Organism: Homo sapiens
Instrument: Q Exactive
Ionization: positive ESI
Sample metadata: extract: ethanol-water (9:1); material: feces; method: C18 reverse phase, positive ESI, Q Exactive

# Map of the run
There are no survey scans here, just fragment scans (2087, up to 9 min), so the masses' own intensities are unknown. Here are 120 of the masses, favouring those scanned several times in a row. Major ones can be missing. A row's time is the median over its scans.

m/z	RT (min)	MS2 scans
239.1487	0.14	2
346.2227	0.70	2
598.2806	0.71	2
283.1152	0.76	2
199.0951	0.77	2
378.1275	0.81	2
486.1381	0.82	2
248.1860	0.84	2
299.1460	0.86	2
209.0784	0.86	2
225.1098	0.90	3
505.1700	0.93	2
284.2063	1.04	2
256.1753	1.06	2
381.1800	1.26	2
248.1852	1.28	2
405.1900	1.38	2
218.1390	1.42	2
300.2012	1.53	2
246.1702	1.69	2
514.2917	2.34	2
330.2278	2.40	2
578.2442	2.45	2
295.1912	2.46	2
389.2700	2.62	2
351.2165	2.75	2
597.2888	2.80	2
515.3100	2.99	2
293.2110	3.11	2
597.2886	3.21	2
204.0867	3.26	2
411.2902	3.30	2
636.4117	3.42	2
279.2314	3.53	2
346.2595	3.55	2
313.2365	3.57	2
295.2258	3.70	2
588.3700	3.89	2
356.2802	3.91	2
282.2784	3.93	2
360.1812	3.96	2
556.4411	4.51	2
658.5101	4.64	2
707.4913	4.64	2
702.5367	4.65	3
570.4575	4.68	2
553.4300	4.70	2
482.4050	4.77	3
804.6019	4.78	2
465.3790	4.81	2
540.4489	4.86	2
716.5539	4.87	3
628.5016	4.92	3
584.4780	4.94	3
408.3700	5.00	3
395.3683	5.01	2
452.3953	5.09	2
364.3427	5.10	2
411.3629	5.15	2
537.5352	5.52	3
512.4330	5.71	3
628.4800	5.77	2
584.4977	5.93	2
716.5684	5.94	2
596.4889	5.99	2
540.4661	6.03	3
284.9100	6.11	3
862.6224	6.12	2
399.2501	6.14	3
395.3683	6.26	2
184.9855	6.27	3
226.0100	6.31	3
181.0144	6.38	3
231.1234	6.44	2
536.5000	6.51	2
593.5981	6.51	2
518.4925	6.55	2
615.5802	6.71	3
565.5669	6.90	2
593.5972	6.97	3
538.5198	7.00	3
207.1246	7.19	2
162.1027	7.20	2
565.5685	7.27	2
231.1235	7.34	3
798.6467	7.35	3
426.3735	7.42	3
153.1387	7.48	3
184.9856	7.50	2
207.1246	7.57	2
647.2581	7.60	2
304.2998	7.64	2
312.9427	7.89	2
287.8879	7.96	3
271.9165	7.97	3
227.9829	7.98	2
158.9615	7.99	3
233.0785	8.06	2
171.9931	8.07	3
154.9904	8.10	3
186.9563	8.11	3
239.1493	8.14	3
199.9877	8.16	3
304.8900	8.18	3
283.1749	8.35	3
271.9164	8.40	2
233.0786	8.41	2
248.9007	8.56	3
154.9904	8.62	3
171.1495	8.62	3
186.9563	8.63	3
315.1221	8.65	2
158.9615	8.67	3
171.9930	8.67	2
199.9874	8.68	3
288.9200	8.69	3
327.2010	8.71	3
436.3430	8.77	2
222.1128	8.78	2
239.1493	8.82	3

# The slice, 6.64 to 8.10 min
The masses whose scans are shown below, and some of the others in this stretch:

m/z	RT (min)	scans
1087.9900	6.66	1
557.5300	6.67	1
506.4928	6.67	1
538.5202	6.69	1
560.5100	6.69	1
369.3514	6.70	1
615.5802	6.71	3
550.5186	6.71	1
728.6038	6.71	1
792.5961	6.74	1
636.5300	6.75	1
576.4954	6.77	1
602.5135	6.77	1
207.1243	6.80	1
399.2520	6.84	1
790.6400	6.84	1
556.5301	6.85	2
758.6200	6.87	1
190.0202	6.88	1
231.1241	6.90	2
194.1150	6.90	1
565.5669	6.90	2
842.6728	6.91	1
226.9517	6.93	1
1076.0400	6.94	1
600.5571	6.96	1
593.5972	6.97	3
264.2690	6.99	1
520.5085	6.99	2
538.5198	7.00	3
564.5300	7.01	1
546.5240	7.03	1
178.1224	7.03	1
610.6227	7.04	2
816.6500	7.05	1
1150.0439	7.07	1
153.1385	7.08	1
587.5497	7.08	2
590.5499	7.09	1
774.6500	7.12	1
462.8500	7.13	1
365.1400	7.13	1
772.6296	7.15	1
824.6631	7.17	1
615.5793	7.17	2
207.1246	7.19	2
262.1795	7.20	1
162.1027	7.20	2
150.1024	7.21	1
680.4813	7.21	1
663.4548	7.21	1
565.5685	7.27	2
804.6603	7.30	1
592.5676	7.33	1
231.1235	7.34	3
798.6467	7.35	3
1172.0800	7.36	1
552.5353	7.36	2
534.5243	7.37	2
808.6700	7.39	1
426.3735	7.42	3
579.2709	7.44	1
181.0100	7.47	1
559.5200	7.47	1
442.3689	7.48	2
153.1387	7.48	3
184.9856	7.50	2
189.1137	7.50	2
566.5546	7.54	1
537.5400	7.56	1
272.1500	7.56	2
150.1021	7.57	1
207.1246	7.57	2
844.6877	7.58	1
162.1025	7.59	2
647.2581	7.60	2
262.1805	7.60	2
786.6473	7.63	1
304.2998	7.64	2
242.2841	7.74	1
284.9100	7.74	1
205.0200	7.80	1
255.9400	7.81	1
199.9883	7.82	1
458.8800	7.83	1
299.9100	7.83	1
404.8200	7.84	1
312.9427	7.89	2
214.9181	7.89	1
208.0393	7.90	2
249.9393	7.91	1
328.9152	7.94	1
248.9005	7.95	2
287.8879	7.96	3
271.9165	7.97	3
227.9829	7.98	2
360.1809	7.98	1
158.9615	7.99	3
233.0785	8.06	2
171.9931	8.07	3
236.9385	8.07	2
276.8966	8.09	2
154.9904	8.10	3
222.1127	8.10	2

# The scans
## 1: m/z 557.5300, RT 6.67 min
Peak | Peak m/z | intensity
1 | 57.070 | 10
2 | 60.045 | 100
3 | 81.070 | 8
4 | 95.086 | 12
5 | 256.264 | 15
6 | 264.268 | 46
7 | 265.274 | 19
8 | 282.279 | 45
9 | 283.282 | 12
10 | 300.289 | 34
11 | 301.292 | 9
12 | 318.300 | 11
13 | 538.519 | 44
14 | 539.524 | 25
A weak lead: Cer 34:0;O3, C34H69NO4, [M+H]+. The selected precursor is its M+1 isotope peak.

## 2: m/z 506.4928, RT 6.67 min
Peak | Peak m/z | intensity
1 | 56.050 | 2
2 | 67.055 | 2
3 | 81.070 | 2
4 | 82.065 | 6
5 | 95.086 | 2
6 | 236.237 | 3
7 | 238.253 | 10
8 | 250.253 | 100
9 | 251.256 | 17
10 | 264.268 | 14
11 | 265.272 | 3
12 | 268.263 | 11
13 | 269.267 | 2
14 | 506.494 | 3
C33H64NO2+; most likely C33H65NO3 as [M+H-H2O]+. No structure assigned. Likely class: Sphingolipids.
Peak assignments: 506.494 C33H64NO2+ (precursor) | 268.263 C17H34NO+ | 264.268 C18H34N+ | 250.253 C17H32N+ | 238.253 C16H32N+ | 82.065 C5H8N+

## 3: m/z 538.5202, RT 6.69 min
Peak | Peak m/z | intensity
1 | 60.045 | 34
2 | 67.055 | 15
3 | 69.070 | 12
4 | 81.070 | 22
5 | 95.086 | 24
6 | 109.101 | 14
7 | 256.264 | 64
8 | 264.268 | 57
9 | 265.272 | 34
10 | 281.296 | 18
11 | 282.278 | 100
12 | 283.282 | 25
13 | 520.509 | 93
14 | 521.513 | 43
[M+H]+ of Cer 18:1;O2/16:0, C34H67NO3 (rule-based lipid annotation). Double-bond positions are not determined.
Peak assignments: 520.509 C34H66NO2+ (loss of H2O) | 282.278 C18H36NO+ | 264.268 C18H34N+ | 256.264 C16H34NO+ | 109.101 C8H13+ | 95.086 C7H11+ | 81.070 C6H9+ | 69.070 C5H9+ | 67.055 C5H7+ | 60.045 C2H6NO+

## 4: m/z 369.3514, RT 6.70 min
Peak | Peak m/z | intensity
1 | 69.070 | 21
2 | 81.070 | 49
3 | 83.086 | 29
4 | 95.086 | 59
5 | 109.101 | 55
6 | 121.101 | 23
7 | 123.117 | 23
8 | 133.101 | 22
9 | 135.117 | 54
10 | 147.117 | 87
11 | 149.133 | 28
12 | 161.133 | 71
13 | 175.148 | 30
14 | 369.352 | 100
The ion is C27H45+. Likely class: Steroids and steroid derivatives.
Peak assignments: 369.352 C27H45+ (precursor) | 175.148 C13H19+ | 161.133 C12H17+ | 149.133 C11H17+ | 147.117 C11H15+ | 135.117 C10H15+ | 133.101 C10H13+ | 123.117 C9H15+ | 109.101 C8H13+ | 95.086 C7H11+ | 83.086 C6H11+ | 81.070 C6H9+ | 69.070 C5H9+

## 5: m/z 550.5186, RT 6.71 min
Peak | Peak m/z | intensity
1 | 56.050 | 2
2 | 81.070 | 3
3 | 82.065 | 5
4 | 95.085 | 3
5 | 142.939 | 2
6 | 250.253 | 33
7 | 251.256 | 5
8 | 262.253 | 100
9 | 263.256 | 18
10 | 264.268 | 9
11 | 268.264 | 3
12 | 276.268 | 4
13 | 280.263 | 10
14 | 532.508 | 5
C35H68NO3+; most likely C35H67NO3 as [M+H]+. No structure assigned.
Peak assignments: 532.508 C35H66NO2+ (loss of H2O) | 280.263 C18H34NO+ | 264.268 C18H34N+ | 262.253 C18H32N+ | 250.253 C17H32N+ | 82.065 C5H8N+

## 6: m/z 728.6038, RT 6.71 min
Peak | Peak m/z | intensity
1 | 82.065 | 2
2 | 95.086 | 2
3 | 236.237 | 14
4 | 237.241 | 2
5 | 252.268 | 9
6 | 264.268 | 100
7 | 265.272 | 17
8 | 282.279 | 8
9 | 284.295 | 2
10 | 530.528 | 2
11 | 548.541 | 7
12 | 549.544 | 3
HexCer 18:1;O2/18:0, C42H81NO8, [M+H]+; hexosylceramide by its class-specific fragments. Double-bond positions are not determined.
Peak assignments: 548.541 C36H70NO2+ | 282.279 C18H36NO+ | 264.268 C18H34N+ | 252.268 C17H34N+ | 236.237 C16H30N+

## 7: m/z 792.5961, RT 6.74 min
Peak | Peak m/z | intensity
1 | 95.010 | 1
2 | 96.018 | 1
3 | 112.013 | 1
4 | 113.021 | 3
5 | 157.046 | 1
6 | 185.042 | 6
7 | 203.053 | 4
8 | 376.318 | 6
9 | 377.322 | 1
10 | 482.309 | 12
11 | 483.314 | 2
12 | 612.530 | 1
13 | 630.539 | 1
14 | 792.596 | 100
C44H83NNaO9+; most likely C44H83NO9 as [M+Na]+. No structure assigned.
Peak assignments: 792.596 C44H83NNaO9+ (precursor) | 612.530 C38H71NNaO3+ | 376.318 C22H43NNaO2+ | 203.053 C6H12NaO6+ | 185.042 C6H10NaO5+ | 157.046 C5H10NaO4+ | 113.021 C3H6NaO3+ | 95.010 C3H4NaO2+

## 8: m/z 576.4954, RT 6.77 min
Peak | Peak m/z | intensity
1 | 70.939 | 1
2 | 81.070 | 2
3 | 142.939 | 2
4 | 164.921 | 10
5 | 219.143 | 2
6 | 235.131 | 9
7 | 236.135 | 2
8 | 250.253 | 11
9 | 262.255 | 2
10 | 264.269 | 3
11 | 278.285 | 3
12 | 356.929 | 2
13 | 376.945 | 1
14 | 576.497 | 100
Probably Cer 34:1;O3, C34H67NO4, as [M+Na]+. Another ion of the same compound would help confirm this.
Peak assignments: 576.497 C34H67NNaO4+ (precursor) | 278.285 C19H36N+ | 264.269 C18H34N+ | 250.253 C17H32N+ | 235.131 C12H20NaO3+ | 81.070 C6H9+

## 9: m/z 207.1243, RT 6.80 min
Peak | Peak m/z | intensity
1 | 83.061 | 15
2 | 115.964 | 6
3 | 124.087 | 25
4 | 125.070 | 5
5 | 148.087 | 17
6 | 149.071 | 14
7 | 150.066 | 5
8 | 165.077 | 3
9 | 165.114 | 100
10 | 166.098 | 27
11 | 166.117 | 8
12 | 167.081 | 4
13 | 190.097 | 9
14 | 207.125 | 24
The ion is C10H15N4O+.
Peak assignments: 207.125 C10H15N4O+ (precursor) | 190.097 C10H12N3O+ (loss of NH3) | 166.098 C8H12N3O+ (loss of C2H3N) | 165.114 C8H13N4+ (loss of C2H2O) | 150.066 C7H8N3O+ (loss of C3H7N) | 149.071 C8H9N2O+ (loss of C2H6N2) | 148.087 C8H10N3+ (loss of C2H5NO) | 125.070 C6H9N2O+ (loss of C4H6N2) | 124.087 C6H10N3+ (loss of C4H5NO) | 83.061 C4H7N2+

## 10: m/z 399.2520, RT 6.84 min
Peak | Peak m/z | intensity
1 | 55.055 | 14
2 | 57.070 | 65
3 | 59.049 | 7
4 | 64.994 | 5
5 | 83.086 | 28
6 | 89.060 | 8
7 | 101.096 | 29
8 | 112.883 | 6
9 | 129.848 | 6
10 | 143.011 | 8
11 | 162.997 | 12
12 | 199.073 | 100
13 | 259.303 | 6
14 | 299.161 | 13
C18H39O7P, seen as [M+H]+; assigned to Tri(butoxyethyl)phosphate, CCCCOCCOP(=O)(OCCOCCCC)OCCOCCCC. Likely class: Organic phosphoric acids and derivatives.
Ranked candidates for C18H39O7P [M+H]+: Tri(butoxyethyl)phosphate, CCCCOCCOP(=O)(OCCOCCCC)OCCOCCCC 0.95 | something else 0.05
Peak assignments: 299.161 C12H28O6P+ from *OP(=O)(OCCOCCCC)OCCOCCCC | 199.073 C6H16O5P+ | 143.011 C2H8O5P+ | 101.096 C6H13O+ from *CCOCCCC | 89.060 C4H9O2+ | 83.086 C6H11+ | 59.049 C3H7O+ | 57.070 C4H9+ from *CCCC | 55.055 C4H7+

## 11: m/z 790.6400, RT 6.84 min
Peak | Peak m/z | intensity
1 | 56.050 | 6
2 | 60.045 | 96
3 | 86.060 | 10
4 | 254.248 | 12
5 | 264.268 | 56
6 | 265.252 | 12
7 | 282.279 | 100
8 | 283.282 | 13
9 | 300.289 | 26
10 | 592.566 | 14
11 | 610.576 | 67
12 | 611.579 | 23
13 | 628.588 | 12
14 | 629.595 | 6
C44H88NO10+; most likely C44H87NO10 as [M+H]+. No structure assigned.
Peak assignments: 628.588 C38H78NO5+ | 610.576 C38H76NO4+ | 592.566 C38H74NO3+ | 300.289 C18H38NO2+ | 282.279 C18H36NO+ | 265.252 C18H33O+ | 264.268 C18H34N+ | 254.248 C16H32NO+ | 86.060 C4H8NO+ | 60.045 C2H6NO+ | 56.050 C3H6N+

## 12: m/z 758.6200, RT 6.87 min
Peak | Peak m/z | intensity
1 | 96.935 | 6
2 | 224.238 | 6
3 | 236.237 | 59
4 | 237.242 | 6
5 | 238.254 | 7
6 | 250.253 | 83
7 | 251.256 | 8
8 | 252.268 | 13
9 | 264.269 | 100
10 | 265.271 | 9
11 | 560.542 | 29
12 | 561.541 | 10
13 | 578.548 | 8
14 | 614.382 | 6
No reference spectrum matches. Ranked ion formulas (unconfirmed): C47H85NO4P+ 0.22.

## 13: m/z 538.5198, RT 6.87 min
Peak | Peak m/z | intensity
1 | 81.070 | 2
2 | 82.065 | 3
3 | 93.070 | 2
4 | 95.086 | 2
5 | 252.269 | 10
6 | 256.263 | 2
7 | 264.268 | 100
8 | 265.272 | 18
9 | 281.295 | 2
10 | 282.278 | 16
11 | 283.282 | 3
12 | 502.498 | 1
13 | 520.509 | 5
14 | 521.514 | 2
[M+H]+ of Cer 18:1;O2/16:0, C34H67NO3 (rule-based lipid annotation).
Peak assignments: 520.509 C34H66NO2+ (loss of H2O) | 282.278 C18H36NO+ | 264.268 C18H34N+ | 252.269 C17H34N+

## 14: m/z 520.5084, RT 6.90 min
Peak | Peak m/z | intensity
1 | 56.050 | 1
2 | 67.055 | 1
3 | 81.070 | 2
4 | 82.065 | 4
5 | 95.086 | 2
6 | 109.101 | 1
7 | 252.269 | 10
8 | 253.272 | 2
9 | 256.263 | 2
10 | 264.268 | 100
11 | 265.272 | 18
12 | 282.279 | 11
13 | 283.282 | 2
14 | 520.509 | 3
The ion is C34H66NO2+. Likely class: Sphingolipids.
Peak assignments: 520.509 C34H66NO2+ (precursor) | 282.279 C18H36NO+ | 264.268 C18H34N+ | 252.269 C17H34N+ | 82.065 C5H8N+

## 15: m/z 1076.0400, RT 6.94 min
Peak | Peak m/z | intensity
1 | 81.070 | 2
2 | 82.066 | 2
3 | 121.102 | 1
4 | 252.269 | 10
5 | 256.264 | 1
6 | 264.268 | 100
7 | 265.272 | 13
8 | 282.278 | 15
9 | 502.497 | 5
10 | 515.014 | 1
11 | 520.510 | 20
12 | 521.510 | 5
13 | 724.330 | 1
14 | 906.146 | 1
The ion is C68H135N2O6+. Likely class: Sphingolipids.
Peak assignments: 502.497 C34H64NO+ | 282.278 C18H36NO+ | 264.268 C18H34N+ | 252.269 C17H34N+

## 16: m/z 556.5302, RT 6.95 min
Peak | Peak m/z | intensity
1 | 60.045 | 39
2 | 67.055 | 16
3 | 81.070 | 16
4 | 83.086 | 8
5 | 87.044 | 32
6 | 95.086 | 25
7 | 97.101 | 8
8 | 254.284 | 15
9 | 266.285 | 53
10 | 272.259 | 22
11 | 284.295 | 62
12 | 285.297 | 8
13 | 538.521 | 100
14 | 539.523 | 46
C34H70NO4+; most likely C34H69NO4 as [M+H]+. No structure assigned. Likely class: Sphingolipids.
Peak assignments: 538.521 C34H68NO3+ (loss of H2O) | 284.295 C18H38NO+ | 272.259 C16H34NO2+ | 266.285 C18H36N+ | 254.284 C17H36N+ | 97.101 C7H13+ | 95.086 C7H11+ | 87.044 C4H7O2+ | 83.086 C6H11+ | 81.070 C6H9+ | 67.055 C5H7+ | 60.045 C2H6NO+

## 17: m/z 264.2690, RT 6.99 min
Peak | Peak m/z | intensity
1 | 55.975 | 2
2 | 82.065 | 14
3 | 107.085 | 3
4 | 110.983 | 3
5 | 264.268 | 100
The ion is C18H34N+. Possibly formed in the source.
Peak assignments: 264.268 C18H34N+ (precursor) | 107.085 C8H11+ | 82.065 C5H8N+

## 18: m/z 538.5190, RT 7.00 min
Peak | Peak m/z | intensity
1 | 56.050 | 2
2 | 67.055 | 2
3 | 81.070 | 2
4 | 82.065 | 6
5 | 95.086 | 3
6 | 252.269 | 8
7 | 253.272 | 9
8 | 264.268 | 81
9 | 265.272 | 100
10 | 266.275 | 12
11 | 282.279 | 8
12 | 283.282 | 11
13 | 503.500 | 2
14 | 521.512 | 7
Fragments are those of a ceramide. Mass fits Cer 18:1;O2/16:0, C34H67NO3, as [M+H]+.
Peak assignments: 282.279 C18H36NO+ | 264.268 C18H34N+ | 252.269 C17H34N+ | 82.065 C5H8N+

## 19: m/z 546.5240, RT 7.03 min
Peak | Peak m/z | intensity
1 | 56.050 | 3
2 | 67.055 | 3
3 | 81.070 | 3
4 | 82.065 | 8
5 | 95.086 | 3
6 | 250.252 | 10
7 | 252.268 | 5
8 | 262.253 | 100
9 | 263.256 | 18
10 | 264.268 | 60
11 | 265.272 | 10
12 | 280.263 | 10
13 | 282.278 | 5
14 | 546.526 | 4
[M+H-H2O]+ of Cer 36:2;O2, C36H69NO3 (rule-based lipid annotation).
Peak assignments: 546.526 C36H68NO2+ (precursor) | 282.278 C18H36NO+ | 280.263 C18H34NO+ | 264.268 C18H34N+ | 262.253 C18H32N+ | 252.268 C17H34N+ | 250.252 C17H32N+ | 82.065 C5H8N+

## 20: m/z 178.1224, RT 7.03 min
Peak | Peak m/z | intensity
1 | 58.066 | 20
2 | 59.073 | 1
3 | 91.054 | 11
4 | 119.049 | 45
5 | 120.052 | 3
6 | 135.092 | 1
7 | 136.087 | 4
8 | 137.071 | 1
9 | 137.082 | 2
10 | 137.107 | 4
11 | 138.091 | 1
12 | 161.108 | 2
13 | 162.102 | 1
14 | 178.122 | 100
The ion is C11H16NO+.
Ranked candidates for C11H16NO [M]+: (2-formylphenyl)methyl-trimethylazanium, C[N+](C)(C)Cc1ccccc1C=O 0.08 | (3-formylphenyl)methyl-trimethylazanium, C[N+](C)(C)Cc1cccc(C=O)c1 0.05 | something else 0.87
Peak assignments: 178.122 C11H16NO+ (precursor) | 119.049 C8H7O+ (loss of C3H9N) | 91.054 C7H7+ (loss of C4H9NO) | 58.066 C3H8N+

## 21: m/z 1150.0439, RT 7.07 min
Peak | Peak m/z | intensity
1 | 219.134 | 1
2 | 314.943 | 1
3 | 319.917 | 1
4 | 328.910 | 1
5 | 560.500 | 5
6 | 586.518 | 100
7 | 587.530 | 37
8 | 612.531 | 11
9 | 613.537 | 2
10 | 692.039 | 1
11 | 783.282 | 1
Appears at about the same time as scan 19, and together they fit one molecule, C36H69NO3, as [M+H-H2O]+ there and [2M+Na]+ here. So this ion is probably C72H138N2NaO6+.

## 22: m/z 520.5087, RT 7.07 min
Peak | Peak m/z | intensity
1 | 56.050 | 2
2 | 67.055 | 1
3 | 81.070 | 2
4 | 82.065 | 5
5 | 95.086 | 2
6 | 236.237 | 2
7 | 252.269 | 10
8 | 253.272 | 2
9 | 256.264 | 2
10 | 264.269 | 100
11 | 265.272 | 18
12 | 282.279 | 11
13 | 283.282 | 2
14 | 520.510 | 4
The ion is C34H66NO2+. Likely class: Sphingolipids.
Peak assignments: 520.510 C34H66NO2+ (precursor) | 282.279 C18H36NO+ | 264.269 C18H34N+ | 252.269 C17H34N+ | 82.065 C5H8N+

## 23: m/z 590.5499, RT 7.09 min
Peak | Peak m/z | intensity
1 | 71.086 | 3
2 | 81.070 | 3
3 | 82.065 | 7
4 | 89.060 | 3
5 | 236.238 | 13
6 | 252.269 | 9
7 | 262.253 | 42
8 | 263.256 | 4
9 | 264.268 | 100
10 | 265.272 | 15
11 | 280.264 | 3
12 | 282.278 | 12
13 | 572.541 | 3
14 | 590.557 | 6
Lipid: Cer 38:3;O2 (C38H71NO3, [M+H]+).
Peak assignments: 590.557 C38H72NO3+ (precursor) | 282.278 C18H36NO+ | 264.268 C18H34N+ | 262.253 C18H32N+ | 252.269 C17H34N+ | 236.238 C16H30N+ | 82.065 C5H8N+

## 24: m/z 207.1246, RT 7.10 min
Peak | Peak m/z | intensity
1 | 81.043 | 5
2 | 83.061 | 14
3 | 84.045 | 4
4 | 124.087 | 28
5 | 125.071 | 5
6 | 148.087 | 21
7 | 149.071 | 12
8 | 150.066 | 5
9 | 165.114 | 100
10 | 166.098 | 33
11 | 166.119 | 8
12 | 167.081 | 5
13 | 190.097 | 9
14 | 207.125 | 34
The ion is C10H15N4O+.
Peak assignments: 207.125 C10H15N4O+ (precursor) | 190.097 C10H12N3O+ (loss of NH3) | 166.098 C8H12N3O+ (loss of C2H3N) | 165.114 C8H13N4+ (loss of C2H2O) | 150.066 C7H8N3O+ (loss of C3H7N) | 149.071 C8H9N2O+ (loss of C2H6N2) | 148.087 C8H10N3+ (loss of C2H5NO) | 125.071 C6H9N2O+ (loss of C4H6N2) | 124.087 C6H10N3+ (loss of C4H5NO) | 84.045 C4H6NO+ | 83.061 C4H7N2+

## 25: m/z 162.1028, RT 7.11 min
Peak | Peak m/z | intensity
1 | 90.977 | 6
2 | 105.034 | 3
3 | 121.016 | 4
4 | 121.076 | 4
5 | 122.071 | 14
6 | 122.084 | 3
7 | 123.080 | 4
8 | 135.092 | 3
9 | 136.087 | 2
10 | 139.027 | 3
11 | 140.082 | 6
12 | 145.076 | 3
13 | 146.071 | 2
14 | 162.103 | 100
The ion is C9H12N3+.
Peak assignments: 162.103 C9H12N3+ (precursor) | 146.071 C8H8N3+ (loss of CH4) | 145.076 C9H9N2+ (loss of NH3) | 136.087 C7H10N3+ (loss of C2H2) | 135.092 C8H11N2+ (loss of HCN) | 123.080 C6H9N3+• | 122.084 C7H10N2+• | 122.071 C6H8N3+ (loss of C3H4) | 121.076 C7H9N2+ (loss of C2H3N)

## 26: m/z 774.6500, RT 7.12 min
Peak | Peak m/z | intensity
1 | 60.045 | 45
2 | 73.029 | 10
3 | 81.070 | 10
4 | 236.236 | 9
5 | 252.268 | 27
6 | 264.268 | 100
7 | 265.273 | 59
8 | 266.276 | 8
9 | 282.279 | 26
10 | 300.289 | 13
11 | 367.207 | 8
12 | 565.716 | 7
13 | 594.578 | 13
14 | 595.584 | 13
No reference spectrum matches. No formula scored well. By mass alone: 81.070 C6H9+, 73.029 C3H5O2+, 60.045 C2H6NO+.

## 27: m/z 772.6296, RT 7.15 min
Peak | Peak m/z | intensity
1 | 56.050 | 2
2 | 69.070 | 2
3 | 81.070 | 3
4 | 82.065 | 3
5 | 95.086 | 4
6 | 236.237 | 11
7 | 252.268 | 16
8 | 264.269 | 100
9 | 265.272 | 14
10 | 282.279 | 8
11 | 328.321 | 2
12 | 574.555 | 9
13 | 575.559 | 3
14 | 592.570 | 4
C44H86NO9+; most likely C44H85NO9 as [M+H]+. No structure assigned.
Peak assignments: 574.555 C38H72NO2+ | 282.279 C18H36NO+ | 264.269 C18H34N+ | 252.268 C17H34N+ | 236.237 C16H30N+ | 95.086 C7H11+

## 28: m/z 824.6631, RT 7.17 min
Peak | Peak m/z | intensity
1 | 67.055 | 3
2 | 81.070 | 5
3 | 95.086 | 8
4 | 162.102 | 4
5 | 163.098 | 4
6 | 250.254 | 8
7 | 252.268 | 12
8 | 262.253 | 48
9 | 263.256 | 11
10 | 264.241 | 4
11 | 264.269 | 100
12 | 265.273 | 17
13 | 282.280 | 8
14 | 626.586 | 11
C48H90NO9+; most likely C48H89NO9 as [M+H]+. No structure assigned. Likely class: Sphingolipids.
Peak assignments: 626.586 C42H76NO2+ | 282.280 C18H36NO+ | 264.269 C18H34N+ | 262.253 C18H32N+ | 252.268 C17H34N+ | 250.254 C17H32N+ | 95.086 C7H11+ | 81.070 C6H9+

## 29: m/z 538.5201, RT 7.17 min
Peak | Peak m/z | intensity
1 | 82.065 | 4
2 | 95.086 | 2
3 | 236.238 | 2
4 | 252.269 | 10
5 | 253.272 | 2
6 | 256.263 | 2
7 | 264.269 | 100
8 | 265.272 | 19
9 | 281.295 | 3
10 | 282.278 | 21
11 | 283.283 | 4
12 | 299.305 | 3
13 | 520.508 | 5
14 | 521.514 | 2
[M+H]+ of Cer 18:1;O2/16:0, C34H67NO3 (rule-based lipid annotation). Double-bond positions are not determined.
Peak assignments: 520.508 C34H66NO2+ (loss of H2O) | 282.278 C18H36NO+ | 264.269 C18H34N+ | 252.269 C17H34N+ | 82.065 C5H8N+

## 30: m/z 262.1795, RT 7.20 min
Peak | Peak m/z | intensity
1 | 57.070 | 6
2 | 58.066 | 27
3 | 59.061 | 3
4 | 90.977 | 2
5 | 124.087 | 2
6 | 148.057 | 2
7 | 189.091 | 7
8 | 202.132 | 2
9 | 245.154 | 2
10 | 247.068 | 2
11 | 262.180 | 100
The ion is C16H24NO2+.
Peak assignments: 262.180 C16H24NO2+ (precursor) | 245.154 C16H21O2+ (loss of NH3) | 189.091 C12H13O2+ (loss of C4H11N) | 58.066 C3H8N+ | 57.070 C4H9+

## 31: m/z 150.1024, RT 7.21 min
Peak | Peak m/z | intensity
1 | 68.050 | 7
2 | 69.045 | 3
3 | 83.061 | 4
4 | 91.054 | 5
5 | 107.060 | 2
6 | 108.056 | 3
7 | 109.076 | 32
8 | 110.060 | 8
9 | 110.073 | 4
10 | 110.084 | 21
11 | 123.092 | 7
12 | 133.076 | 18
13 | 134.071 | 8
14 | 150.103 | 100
The ion is C8H12N3+.
Peak assignments: 150.103 C8H12N3+ (precursor) | 134.071 C7H8N3+ (loss of CH4) | 133.076 C8H9N2+ (loss of NH3) | 123.092 C7H11N2+ (loss of HCN) | 109.076 C6H9N2+ (loss of C2H3N) | 108.056 C5H6N3+ (loss of C3H6) | 107.060 C6H7N2+ (loss of C2H5N) | 91.054 C7H7+ (loss of CH5N3) | 83.061 C4H7N2+ (loss of C4H5N) | 69.045 C3H5N2+ (loss of C5H7N) | 68.050 C4H6N+ (loss of C4H6N2)

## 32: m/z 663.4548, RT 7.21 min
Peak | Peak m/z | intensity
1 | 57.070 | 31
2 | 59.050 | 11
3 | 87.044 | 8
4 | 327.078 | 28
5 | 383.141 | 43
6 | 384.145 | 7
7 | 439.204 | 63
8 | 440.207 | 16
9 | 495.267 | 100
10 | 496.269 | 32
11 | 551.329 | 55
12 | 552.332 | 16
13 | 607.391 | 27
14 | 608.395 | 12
[M+H]+, C42H63O4P, CC(C)(C)c1ccc(OP(=O)(Oc2ccc(C(C)(C)C)cc2C(C)(C)C)Oc2ccc(C(C)(C)C)cc2C(C)(C)C)c(C(C)(C)C)c1, Tris(2,4-di-tert-butylphenyl)phosphate [level 2]. Belongs to Organic acids and derivatives / Organic phosphoric acids and derivatives.
Peak assignments: 607.391 C38H56O4P+ (loss of C4H8) | 551.329 C34H48O4P+ | 495.267 C30H40O4P+ | 439.204 C26H32O4P+ | 383.141 C22H24O4P+ | 327.078 C18H16O4P+

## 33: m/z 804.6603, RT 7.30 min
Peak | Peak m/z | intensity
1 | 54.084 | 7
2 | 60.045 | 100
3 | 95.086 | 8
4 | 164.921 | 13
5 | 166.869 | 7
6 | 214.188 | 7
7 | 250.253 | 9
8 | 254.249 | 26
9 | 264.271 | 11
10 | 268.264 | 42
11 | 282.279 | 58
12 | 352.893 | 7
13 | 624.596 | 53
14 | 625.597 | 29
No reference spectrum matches. No formula scored well. Precursor loses C6H12O6 to 624.596. By mass alone: 95.086 C7H11+, 60.045 C2H6NO+.

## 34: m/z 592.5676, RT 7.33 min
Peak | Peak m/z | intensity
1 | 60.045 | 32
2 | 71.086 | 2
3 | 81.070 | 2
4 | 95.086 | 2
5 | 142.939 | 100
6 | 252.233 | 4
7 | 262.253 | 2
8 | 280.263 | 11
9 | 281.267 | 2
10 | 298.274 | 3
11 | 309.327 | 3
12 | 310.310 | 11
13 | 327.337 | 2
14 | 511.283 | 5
Best ion formula, uncertain: C38H74NO3+. Much of the strong signal is not assigned to this ion.

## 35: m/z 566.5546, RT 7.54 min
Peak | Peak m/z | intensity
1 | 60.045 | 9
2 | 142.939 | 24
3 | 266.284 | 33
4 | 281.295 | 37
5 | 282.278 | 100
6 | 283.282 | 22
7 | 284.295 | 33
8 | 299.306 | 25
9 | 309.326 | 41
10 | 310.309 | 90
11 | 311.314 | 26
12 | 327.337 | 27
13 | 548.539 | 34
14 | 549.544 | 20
A weak lead: Cer 36:1;O2, C36H71NO3, [M+H]+. A better scan would help confirm this.
Peak assignments: 548.539 C36H70NO2+ (loss of H2O) | 310.309 C20H40NO+ | 284.295 C18H38NO+ | 282.278 C18H36NO+ | 266.284 C18H36N+ | 60.045 C2H6NO+

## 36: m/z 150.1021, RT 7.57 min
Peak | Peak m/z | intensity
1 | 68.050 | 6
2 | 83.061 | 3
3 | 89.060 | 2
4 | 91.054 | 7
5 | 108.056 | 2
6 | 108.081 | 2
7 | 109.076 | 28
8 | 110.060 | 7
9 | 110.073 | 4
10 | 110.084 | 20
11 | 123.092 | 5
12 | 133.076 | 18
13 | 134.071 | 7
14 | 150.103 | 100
The ion is C8H12N3+.
Peak assignments: 150.103 C8H12N3+ (precursor) | 134.071 C7H8N3+ (loss of CH4) | 133.076 C8H9N2+ (loss of NH3) | 123.092 C7H11N2+ (loss of HCN) | 109.076 C6H9N2+ (loss of C2H3N) | 108.081 C7H10N+ (loss of CH2N2) | 108.056 C5H6N3+ (loss of C3H6) | 91.054 C7H7+ (loss of CH5N3) | 83.061 C4H7N2+ (loss of C4H5N) | 68.050 C4H6N+ (loss of C4H6N2)

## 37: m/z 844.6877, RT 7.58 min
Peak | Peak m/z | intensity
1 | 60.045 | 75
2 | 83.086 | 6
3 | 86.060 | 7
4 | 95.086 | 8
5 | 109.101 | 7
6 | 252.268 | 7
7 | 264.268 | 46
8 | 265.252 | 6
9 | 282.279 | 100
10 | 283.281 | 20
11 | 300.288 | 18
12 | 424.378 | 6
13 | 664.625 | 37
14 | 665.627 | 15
C48H94NO10+; most likely C48H93NO10 as [M+H]+. No structure assigned.
Peak assignments: 664.625 C42H82NO4+ | 424.378 C26H50NO3+ | 300.288 C18H38NO2+ | 282.279 C18H36NO+ | 265.252 C18H33O+ | 264.268 C18H34N+ | 252.268 C17H34N+ | 109.101 C8H13+ | 95.086 C7H11+ | 86.060 C4H8NO+ | 83.086 C6H11+ | 60.045 C2H6NO+

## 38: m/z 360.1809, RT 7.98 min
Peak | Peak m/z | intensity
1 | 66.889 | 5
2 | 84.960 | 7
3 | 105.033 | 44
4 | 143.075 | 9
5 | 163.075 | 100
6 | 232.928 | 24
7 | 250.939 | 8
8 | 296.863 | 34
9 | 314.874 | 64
The ion is C20H26NO5+. A better scan would help confirm this.
Peak assignments: 163.075 C10H11O2+ | 105.033 C7H5O+

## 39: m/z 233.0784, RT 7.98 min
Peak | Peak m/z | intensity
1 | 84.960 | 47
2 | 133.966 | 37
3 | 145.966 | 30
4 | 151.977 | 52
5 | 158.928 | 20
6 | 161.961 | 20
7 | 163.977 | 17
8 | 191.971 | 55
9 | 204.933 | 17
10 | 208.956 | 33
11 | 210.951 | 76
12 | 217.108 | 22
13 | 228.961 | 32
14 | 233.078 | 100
Likely inorganic or metal-containing ion.

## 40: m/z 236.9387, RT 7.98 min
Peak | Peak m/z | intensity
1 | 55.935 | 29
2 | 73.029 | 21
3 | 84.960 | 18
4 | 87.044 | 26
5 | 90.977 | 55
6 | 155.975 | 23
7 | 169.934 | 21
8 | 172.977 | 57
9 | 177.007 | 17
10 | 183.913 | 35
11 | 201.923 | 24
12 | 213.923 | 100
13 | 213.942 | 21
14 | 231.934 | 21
Likely inorganic or metal-containing ion.

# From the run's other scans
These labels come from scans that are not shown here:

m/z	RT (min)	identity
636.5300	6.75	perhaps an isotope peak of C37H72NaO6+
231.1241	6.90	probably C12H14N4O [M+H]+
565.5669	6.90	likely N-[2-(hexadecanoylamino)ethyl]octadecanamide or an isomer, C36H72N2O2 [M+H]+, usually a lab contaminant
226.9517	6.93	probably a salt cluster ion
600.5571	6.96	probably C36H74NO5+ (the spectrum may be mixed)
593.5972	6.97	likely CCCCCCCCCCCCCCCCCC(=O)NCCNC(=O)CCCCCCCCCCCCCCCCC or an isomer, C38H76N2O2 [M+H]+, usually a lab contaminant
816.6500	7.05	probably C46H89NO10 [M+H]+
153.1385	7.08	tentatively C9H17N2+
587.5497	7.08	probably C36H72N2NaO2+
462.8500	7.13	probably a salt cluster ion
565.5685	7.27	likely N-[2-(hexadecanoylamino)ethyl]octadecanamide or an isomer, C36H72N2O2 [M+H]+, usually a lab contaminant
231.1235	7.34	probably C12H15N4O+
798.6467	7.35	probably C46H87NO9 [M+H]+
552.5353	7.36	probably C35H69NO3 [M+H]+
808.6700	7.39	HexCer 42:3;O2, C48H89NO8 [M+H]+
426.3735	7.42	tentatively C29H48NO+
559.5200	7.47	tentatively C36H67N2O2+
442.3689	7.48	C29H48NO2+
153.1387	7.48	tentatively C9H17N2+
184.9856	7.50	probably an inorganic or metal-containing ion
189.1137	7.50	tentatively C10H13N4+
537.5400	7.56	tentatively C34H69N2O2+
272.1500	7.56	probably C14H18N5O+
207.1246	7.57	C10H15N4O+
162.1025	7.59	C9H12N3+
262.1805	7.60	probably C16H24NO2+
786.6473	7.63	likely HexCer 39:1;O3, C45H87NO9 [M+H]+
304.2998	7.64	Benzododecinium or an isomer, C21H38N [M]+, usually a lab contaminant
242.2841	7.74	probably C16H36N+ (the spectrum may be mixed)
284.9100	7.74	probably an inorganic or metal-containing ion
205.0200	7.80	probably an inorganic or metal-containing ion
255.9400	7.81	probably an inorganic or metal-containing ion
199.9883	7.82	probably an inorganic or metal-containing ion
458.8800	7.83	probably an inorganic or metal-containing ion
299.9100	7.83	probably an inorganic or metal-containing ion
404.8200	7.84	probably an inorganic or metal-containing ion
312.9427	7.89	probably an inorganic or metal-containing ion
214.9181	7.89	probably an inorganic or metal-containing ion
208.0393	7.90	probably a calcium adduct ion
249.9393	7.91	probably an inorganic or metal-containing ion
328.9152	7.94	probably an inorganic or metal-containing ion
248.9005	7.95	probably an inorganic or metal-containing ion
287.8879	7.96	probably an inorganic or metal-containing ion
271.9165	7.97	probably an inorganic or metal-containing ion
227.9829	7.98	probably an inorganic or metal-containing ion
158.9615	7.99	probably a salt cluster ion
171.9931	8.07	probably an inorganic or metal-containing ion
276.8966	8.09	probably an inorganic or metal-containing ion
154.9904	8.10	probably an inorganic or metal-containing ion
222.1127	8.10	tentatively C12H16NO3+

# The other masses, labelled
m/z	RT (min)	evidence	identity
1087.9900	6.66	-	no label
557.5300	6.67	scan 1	perhaps an isotope peak of C34H70NO4+
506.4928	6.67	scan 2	probably C33H65NO3 [M+H-H2O]+
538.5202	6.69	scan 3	Cer 18:1;O2/16:0, C34H67NO3 [M+H]+
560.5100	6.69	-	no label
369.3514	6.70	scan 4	C27H45+
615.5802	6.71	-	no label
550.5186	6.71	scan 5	probably C35H67NO3 [M+H]+
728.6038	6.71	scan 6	HexCer 18:1;O2/18:0, C42H81NO8 [M+H]+
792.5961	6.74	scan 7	probably C44H83NO9 [M+Na]+
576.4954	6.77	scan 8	likely Cer 34:1;O3, C34H67NO4 [M+Na]+
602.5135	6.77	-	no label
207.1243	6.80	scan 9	C10H15N4O+
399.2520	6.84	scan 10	Tri(butoxyethyl)phosphate, C18H39O7P [M+H]+, usually a lab contaminant
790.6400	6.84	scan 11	probably C44H87NO10 [M+H]+
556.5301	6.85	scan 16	probably C34H69NO4 [M+H]+
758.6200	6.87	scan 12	no label
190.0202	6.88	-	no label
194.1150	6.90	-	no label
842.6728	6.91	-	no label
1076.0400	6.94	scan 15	C68H135N2O6+
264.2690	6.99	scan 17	C18H34N+
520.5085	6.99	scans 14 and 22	C34H66NO2+
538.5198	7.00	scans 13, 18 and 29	Cer 18:1;O2/16:0, C34H67NO3 [M+H]+
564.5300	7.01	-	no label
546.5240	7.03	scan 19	Cer 36:2;O2, C36H69NO3 [M+H-H2O]+
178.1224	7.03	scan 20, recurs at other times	C11H16NO+ (perhaps background, or a peak's tail)
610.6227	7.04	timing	probably [M+NH4]+ of the molecule that gives 593.5972 (C38H76N2O2), usually a lab contaminant
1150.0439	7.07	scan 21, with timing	probably [2M+Na]+ of the molecule that gives 546.5240 (Cer 36:2;O2)
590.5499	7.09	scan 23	Cer 38:3;O2, C38H71NO3 [M+H]+
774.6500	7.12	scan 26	no label
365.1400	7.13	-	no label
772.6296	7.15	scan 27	probably C44H85NO9 [M+H]+
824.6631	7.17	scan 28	probably C48H89NO9 [M+H]+
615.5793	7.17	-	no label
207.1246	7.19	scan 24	C10H15N4O+
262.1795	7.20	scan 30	C16H24NO2+
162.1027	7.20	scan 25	C9H12N3+
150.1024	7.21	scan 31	C8H12N3+
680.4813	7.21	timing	probably [M+NH4]+ of the molecule that gives 663.4548 (putatively Tris(2,4-di-tert-butylphenyl)phosphate), usually a lab contaminant
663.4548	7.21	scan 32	putatively Tris(2,4-di-tert-butylphenyl)phosphate, C42H63O4P [M+H]+, usually a lab contaminant
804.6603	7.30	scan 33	no label
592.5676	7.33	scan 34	tentatively C38H74NO3+ (the spectrum may be mixed)
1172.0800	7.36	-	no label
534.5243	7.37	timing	probably [M+H-H2O]+ of the molecule that gives 552.5353 (C35H69NO3)
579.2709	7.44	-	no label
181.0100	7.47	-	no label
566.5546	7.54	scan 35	tentatively Cer 36:1;O2, C36H71NO3 [M+H]+
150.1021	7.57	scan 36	C8H12N3+
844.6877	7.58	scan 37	probably C48H93NO10 [M+H]+
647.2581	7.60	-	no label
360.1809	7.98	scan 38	probably C20H26NO5+
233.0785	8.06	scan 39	probably an inorganic or metal-containing ion
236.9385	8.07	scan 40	probably an inorganic or metal-containing ion

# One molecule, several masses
- At 6.97 min, 2 masses probably come from one molecule, likely CCCCCCCCCCCCCCCCCC(=O)NCCNC(=O)CCCCCCCCCCCCCCCCC or an isomer (C38H76N2O2), usually a lab contaminant: 593.5972 [M+H]+ and 610.6227 [M+NH4]+.
- At 7.03 min, 2 masses probably come from one molecule, Cer 36:2;O2 (C36H69NO3): 546.5240 [M+H-H2O]+ and 1150.0439 [2M+Na]+.
- At 7.21 min, 2 masses probably come from one molecule, putatively Tris(2,4-di-tert-butylphenyl)phosphate (C42H63O4P), usually a lab contaminant: 663.4548 [M+H]+ and 680.4813 [M+NH4]+.
- At 7.36 min, 2 masses probably come from one molecule, C35H69NO3: 552.5353 [M+H]+ and 534.5243 [M+H-H2O]+.